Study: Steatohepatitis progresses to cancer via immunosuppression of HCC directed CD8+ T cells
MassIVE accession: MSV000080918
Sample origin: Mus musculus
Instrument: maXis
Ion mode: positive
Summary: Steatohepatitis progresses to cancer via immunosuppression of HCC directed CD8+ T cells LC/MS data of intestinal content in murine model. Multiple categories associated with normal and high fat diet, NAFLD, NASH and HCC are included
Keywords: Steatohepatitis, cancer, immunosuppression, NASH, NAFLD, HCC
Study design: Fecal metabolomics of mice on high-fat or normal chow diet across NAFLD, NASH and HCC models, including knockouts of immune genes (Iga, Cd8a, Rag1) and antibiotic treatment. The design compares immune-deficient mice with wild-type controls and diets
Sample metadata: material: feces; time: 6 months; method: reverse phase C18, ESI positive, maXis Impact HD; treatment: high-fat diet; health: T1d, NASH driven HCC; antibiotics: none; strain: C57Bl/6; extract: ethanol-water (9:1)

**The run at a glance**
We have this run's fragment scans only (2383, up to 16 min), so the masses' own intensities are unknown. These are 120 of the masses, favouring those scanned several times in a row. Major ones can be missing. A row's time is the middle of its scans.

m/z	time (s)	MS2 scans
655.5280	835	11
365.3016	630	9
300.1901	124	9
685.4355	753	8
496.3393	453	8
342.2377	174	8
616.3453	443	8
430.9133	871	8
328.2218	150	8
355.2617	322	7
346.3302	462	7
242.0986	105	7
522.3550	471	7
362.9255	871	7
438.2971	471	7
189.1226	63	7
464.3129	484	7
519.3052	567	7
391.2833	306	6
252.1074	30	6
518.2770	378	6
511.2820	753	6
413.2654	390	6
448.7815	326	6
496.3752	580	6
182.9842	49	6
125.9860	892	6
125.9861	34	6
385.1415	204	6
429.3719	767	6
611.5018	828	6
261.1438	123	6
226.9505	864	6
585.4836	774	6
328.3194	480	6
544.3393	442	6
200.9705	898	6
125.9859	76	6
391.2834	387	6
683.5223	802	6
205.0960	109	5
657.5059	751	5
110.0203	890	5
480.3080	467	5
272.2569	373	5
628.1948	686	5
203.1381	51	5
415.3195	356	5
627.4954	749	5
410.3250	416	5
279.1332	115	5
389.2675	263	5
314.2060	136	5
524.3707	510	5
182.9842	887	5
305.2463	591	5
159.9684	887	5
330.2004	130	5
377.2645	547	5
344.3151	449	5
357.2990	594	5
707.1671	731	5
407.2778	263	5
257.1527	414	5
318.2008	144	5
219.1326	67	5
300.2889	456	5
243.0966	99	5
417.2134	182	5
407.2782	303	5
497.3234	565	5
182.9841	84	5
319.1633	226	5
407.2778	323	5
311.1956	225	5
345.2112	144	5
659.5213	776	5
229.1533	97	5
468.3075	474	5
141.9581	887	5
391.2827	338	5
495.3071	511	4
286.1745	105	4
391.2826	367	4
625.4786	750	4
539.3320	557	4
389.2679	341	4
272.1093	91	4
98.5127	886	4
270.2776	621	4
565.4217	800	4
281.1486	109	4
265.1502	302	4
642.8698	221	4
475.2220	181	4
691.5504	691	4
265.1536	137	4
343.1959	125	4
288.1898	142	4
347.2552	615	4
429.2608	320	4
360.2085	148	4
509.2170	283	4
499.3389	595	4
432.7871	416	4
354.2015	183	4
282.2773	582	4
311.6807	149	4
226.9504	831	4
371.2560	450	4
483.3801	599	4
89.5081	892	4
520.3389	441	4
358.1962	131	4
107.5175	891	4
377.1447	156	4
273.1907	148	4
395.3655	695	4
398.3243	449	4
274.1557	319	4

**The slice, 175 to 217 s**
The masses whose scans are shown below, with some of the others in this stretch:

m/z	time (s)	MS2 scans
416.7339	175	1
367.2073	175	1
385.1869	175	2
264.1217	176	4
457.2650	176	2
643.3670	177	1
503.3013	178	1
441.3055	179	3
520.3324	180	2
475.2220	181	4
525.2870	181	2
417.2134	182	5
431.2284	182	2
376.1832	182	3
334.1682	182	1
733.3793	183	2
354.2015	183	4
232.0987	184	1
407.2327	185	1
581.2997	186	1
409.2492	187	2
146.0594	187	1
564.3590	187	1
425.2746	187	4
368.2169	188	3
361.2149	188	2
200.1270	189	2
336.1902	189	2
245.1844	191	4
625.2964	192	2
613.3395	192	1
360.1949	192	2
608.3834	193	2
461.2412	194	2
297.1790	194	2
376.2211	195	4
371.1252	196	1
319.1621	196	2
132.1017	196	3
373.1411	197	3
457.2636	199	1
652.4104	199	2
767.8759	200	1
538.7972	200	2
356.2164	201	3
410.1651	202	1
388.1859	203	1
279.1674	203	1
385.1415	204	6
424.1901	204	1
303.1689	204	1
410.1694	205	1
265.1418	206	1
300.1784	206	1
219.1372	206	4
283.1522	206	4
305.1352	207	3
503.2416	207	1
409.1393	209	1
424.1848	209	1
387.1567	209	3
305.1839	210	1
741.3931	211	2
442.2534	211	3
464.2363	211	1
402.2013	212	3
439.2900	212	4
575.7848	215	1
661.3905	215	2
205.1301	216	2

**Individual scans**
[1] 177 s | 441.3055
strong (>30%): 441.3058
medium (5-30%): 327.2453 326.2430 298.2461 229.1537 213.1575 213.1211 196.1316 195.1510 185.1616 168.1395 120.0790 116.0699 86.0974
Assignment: Ion formula probably C22H41N4O5+.

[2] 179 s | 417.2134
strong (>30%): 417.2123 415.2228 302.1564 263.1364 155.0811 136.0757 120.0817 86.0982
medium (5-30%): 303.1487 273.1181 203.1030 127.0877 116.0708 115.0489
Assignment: Ion formula probably C21H29N4O5+. This scan alone may not settle the call.

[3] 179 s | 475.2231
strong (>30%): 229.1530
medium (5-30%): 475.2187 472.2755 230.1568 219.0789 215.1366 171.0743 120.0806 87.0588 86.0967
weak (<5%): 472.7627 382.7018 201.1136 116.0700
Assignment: Ion formula probably C20H35N4O7S+. This scan alone may not settle the call.

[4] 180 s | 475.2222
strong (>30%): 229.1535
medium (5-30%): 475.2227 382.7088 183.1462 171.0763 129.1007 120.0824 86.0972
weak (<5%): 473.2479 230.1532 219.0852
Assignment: C20H35N4O7S+; most likely C20H34N4O7S as [M+H]+. No structure assigned. This scan alone may not settle the call. Confidence 0.87.
Peak assignments: m/z 475.2227 C20H35N4O7S+ (precursor) | m/z 230.1532 C15H20NO+ | m/z 229.1535 C11H21N2O3+ | m/z 219.0852 C9H15O6+ | m/z 171.0763 C7H11N2O3+ | m/z 86.0972 C5H12N+

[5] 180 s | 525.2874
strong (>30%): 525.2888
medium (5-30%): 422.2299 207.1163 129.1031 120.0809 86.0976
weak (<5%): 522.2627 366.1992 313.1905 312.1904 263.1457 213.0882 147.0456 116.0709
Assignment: Fragments with one fitting formula: 120.0809 C8H10N+, 116.0709 C5H10NO2+. Commonly read as 120.0809 (phenylalanine immonium), though other structures fit.

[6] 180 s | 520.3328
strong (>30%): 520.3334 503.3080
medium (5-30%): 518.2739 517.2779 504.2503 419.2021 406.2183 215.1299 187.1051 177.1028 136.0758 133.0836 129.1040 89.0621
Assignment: Ion formula probably C22H50NO12+. This scan alone may not settle the call.

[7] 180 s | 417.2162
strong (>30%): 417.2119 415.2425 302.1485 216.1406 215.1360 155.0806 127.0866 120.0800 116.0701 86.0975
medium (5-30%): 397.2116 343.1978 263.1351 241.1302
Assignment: Losses from the precursor: HF to 397.2116. Fragments with one fitting formula: 127.0866 C6H11N2O+, 120.0800 C8H10N+, 116.0701 C5H10NO2+. Commonly read as 120.0800 (phenylalanine immonium), though other structures fit.

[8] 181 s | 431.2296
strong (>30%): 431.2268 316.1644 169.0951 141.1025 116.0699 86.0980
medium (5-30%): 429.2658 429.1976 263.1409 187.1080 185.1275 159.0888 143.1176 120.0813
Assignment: C22H31N4O5+; most likely C22H30N4O5 as [M+H]+. No structure assigned. This scan alone may not settle the call. Confidence 0.80.
Chance of each structure for C22H30N4O5 [M+H]+: CC(N)C(=O)N1CCCC1C(=O)NC(Cc1ccccc1)C(=O)N1CCCC1C(=O)O (in silico): 7% | CC(NC(=O)C1CCCN1)C(=O)NC(Cc1ccccc1)C(=O)N1CCCC1C(=O)O (in silico): 3% | not listed: 90%
Peak assignments: m/z 431.2268 C22H31N4O5+ (precursor) | m/z 316.1644 C17H22N3O3+ loss of C5H9NO2 | m/z 263.1409 C17H17N3+• | m/z 187.1080 C8H15N2O3+ | m/z 185.1275 C9H17N2O2+ | m/z 143.1176 C7H15N2O+ | m/z 141.1025 C7H13N2O+ | m/z 120.0813 C8H10N+ | m/z 116.0699 C5H10NO2+

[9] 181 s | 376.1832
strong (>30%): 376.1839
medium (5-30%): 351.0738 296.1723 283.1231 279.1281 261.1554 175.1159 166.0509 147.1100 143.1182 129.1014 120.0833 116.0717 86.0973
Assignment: Ion formula probably C17H27N3NaO5+. Another ion of the same compound would help confirm this.

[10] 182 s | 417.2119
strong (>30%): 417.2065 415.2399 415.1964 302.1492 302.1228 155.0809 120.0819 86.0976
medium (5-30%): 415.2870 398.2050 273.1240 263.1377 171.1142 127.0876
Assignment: Unassigned.

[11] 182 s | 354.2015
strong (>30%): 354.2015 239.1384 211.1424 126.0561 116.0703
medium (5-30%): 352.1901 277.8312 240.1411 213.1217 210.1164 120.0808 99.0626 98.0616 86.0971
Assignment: Ion formula probably C17H28N3O5+. This scan alone may not settle the call.

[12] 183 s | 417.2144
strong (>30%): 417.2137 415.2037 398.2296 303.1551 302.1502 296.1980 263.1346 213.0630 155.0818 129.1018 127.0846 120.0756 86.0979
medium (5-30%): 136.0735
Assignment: Fragments with one fitting formula: 129.1018 C6H13N2O+.

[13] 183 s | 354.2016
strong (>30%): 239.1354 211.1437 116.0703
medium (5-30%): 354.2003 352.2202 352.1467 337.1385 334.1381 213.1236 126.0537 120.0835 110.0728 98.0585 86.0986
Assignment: C17H28N3O5+; most likely C17H27N3O5 as [M+H]+. No structure assigned. This scan alone may not settle the call. Confidence 0.74.
Peak assignments: m/z 354.2003 C17H28N3O5+ (precursor) | m/z 213.1236 C10H17N2O3+ loss of C7H11NO2 | m/z 211.1437 C11H19N2O2+ loss of C6H9NO3 | m/z 116.0703 C5H10NO2+

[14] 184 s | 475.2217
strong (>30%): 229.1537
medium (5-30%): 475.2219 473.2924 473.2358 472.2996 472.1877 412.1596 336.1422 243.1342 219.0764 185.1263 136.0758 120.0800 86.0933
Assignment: C20H35N4O7S+; most likely C20H34N4O7S as [M+H]+. No structure assigned. This scan alone may not settle the call. Confidence 0.74.
Chance of each structure for C20H34N4O7S [M+H]+: CCC(C)C(NC(=O)C1CCCN1C(=O)C(CCSC)NC(=O)C(N)CC(=O)O)C(=O)O (in silico): 7% | CSCCC(NC(=O)C(N)CC(=O)O)C(=O)N1CCCC1C(=O)NC(CC(C)C)C(=O)O (in silico): 3% | not listed: 90%
Peak assignments: m/z 475.2219 C20H35N4O7S+ (precursor) | m/z 336.1422 C17H22NO6+ | m/z 243.1342 C11H19N2O4+ | m/z 229.1537 C11H21N2O3+ | m/z 219.0764 C11H11N2O3+ | m/z 136.0758 C8H10NO+ | m/z 120.0800 C8H10N+

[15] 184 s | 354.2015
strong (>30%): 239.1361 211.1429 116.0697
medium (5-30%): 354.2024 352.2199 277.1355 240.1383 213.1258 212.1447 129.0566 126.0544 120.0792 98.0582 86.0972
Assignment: C17H28N3O5+; most likely C17H27N3O5 as [M+H]+. No structure assigned. This scan alone may not settle the call. Confidence 0.74.
Peak assignments: m/z 354.2024 C17H28N3O5+ (precursor) | m/z 211.1429 C11H19N2O2+ loss of C6H9NO3 | m/z 126.0544 C6H8NO2+ | m/z 116.0697 C5H10NO2+ | m/z 86.0972 C5H12N+

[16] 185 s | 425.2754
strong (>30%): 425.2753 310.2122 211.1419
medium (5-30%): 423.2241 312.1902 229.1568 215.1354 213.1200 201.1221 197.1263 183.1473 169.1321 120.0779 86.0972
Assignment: Ion formula probably C21H37N4O5+. This scan alone may not settle the call.

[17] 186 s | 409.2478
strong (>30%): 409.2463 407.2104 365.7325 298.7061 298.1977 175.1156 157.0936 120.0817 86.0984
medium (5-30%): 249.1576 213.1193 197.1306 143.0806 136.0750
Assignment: Ion formula probably C25H33N2O3+.

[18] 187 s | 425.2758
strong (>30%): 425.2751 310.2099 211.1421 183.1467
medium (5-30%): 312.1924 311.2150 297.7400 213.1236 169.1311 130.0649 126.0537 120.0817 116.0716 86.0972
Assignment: Ion formula probably C21H37N4O5+. This scan alone may not settle the call.

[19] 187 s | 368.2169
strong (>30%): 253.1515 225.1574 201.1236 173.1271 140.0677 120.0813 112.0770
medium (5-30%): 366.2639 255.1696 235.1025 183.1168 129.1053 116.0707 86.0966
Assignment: C18H30N3O5+; most likely C18H29N3O5 as [M+H]+. No structure assigned.

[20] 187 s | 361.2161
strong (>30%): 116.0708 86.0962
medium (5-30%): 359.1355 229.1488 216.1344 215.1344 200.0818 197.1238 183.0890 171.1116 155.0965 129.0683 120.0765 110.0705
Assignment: Fragments with one fitting formula: 116.0708 C5H10NO2+, 110.0705 C5H8N3+, 86.0962 C5H12N+. Commonly read as 110.0705 (histidine immonium), 86.0962 (leucine or isoleucine immonium), though other structures fit.

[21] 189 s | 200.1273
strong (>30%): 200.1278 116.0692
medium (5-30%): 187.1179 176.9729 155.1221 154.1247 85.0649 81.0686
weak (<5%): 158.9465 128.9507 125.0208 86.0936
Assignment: Ion formula C10H18NO3+; adduct and structure open. This scan alone may not settle the call.

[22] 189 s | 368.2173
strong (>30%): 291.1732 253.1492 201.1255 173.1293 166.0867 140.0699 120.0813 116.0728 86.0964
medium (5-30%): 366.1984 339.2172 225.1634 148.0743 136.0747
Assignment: C18H30N3O5+; most likely C18H29N3O5 as [M+H]+. No structure assigned.

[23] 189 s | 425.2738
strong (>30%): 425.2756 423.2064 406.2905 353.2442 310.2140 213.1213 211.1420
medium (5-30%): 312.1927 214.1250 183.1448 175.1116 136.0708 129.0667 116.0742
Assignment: Ion formula probably C21H37N4O5+. This scan alone may not settle the call.

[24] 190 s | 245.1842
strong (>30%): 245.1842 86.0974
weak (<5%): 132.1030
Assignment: Ion formula C12H25N2O3+; adduct and structure open. This scan alone may not settle the call.

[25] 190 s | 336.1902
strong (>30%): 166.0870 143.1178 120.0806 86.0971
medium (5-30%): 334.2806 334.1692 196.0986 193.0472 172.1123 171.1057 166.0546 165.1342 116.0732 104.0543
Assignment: Ion formula probably C17H26N3O4+.

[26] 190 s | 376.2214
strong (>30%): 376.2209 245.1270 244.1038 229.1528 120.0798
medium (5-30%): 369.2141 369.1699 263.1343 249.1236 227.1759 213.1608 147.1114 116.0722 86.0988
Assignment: C20H30N3O4+; most likely C20H29N3O4 as [M+H]+. No structure assigned.

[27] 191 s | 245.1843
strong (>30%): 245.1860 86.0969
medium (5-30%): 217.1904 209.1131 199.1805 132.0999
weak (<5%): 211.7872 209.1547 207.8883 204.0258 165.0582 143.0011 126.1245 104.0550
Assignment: Ion formula probably C12H25N2O3+. Confidence 0.68.
Chance of each structure for C12H24N2O3 [M+H]+: Leucylleucine, CC(C)CC(N)C(=O)NC(CC(C)C)C(=O)O: 10% | H-Leu-Ile-OH, CCC(C)C(NC(=O)C(N)CC(C)C)C(=O)O: 3% | not listed: 87%
Peak assignments: m/z 245.1860 C12H25N2O3+ (precursor) | m/z 217.1904 C11H25N2O2+ loss of CO | m/z 199.1805 C11H23N2O+ loss of CH2O2 | m/z 86.0969 C5H12N+ loss of C7H13NO3

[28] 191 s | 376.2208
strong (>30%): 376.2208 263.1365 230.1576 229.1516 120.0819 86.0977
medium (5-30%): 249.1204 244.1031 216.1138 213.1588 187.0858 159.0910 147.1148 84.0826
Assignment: Ion formula probably C20H30N3O4+. This scan alone may not settle the call.

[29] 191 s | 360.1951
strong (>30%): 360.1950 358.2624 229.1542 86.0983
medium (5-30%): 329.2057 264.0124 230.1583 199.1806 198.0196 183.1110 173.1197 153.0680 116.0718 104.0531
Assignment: Ion formula probably C16H30N3O4S+. This scan alone may not settle the call.

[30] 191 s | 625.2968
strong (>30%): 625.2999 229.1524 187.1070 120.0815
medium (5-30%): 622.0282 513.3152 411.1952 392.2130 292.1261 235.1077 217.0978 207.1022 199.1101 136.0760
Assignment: Ion formula probably C31H41N6O8+. Confidence 0.59.
Peak assignments: m/z 625.2999 C31H41N6O8+ (precursor) | m/z 392.2130 C15H30N5O7+ | m/z 235.1077 C12H15N2O3+ | m/z 199.1101 C12H13N3+• | m/z 187.1070 C8H15N2O3+ | m/z 136.0760 C8H10NO+ | m/z 120.0815 C8H10N+

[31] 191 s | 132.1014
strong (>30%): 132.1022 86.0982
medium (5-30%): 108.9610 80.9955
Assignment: Ion formula C6H14NO2+; adduct and structure open.

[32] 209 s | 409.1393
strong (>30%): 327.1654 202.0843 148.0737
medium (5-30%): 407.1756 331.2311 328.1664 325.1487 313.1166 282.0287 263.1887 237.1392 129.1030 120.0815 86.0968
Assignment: Fragments with one fitting formula: 86.0968 C5H12N+.

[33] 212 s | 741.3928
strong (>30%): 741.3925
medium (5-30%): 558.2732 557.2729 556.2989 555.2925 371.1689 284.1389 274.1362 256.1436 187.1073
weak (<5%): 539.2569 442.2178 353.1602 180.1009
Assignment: C36H53N8O9+; most likely C36H52N8O9 as [M+H]+. No structure assigned. Confidence 0.93. Likely class: Polypeptides.
Peak assignments: m/z 741.3925 C36H53N8O9+ (precursor) | m/z 539.2569 C22H35N8O8+ | m/z 284.1389 C16H18N3O2+ | m/z 274.1362 C6H20N5O7+ | m/z 256.1436 C15H18N3O+ | m/z 187.1073 C8H15N2O3+ | m/z 180.1009 C10H14NO2+

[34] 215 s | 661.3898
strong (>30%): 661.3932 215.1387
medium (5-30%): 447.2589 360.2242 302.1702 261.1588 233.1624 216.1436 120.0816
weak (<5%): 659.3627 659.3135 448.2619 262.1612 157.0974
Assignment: C33H53N6O8+; most likely C33H52N6O8 as [M+H]+. No structure assigned. Confidence 0.93. Likely class: Polypeptides.
Chance of each structure for C33H52N6O8 [M+H]+: CC(C)CC(NC(=O)C(N)Cc1ccccc1)C(=O)NC(C(=O)NC(CO)C(=O)N1CCCC1C(=O)NC(C(=O)O)C(C)C)C(C)C (in silico): 9% | CCC(C)C(NC(=O)C(N)Cc1ccccc1)C(=O)NC(C(=O)NC(CO)C(=O)N1CCCC1C(=O)NC(C(=O)O)C(C)C)C(C)C (in silico): 5% | not listed: 86%
Peak assignments: m/z 661.3932 C33H53N6O8+ (precursor) | m/z 447.2589 C23H35N4O5+ | m/z 360.2242 C15H30N5O5+ | m/z 302.1702 C13H24N3O5+ | m/z 261.1588 C15H21N2O2+ | m/z 215.1387 C10H19N2O3+ | m/z 157.0974 C7H13N2O2+

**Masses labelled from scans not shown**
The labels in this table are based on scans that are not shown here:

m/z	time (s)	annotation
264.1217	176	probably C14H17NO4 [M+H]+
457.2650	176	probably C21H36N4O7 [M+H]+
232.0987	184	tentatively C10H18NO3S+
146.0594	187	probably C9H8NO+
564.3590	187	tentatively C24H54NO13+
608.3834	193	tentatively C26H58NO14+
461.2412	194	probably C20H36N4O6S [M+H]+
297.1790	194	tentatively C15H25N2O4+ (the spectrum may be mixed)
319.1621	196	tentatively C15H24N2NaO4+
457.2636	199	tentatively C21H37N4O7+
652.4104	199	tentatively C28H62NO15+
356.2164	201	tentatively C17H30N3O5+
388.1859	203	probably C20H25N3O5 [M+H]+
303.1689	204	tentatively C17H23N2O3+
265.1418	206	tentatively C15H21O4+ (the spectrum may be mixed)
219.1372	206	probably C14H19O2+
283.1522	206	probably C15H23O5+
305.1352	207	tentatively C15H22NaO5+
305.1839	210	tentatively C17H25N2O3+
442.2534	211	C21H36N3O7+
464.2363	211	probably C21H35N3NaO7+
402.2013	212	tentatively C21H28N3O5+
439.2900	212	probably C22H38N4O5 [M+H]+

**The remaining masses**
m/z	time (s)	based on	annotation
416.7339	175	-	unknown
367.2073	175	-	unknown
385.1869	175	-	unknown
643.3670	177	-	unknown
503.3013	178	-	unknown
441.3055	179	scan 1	tentatively C22H41N4O5+
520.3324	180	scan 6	tentatively C22H50NO12+
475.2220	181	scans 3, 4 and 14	probably C20H34N4O7S [M+H]+
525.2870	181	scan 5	unknown
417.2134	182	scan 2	tentatively C21H29N4O5+
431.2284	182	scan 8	probably C22H30N4O5 [M+H]+
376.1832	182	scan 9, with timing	probably [M+Na]+ of the molecule that gives 354.2015 (C17H27N3O5)
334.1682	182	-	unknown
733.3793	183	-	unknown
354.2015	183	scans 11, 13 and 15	probably C17H27N3O5 [M+H]+
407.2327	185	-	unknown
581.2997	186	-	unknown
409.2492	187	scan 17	tentatively C25H33N2O3+
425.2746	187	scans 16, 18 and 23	tentatively C21H37N4O5+
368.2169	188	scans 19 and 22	probably C18H29N3O5 [M+H]+
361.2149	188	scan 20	unknown
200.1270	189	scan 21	probably C10H18NO3+
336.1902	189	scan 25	tentatively C17H26N3O4+
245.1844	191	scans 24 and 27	probably C12H25N2O3+
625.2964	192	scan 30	tentatively C31H41N6O8+
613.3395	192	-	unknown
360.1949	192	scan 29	tentatively C16H30N3O4S+
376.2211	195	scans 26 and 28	probably C20H29N3O4 [M+H]+
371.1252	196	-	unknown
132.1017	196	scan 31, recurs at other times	probably C6H14NO2+ (perhaps background, or a peak's tail)
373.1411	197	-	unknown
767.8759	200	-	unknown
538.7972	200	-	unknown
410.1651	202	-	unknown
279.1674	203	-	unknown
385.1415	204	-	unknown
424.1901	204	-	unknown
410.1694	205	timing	probably [M+Na]+ of the molecule that gives 388.1859 (C20H25N3O5)
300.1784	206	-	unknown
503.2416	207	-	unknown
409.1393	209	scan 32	unknown
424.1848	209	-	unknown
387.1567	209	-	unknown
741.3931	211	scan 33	probably C36H52N8O9 [M+H]+
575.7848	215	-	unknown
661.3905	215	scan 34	probably C33H52N6O8 [M+H]+
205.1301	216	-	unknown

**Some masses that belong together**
- At 183 s, 2 masses probably come from one molecule, C17H27N3O5: 354.2015 [M+H]+ and 376.1832 [M+Na]+.
- At 203 s, 2 masses probably come from one molecule, C20H25N3O5: 388.1859 [M+H]+ and 410.1694 [M+Na]+.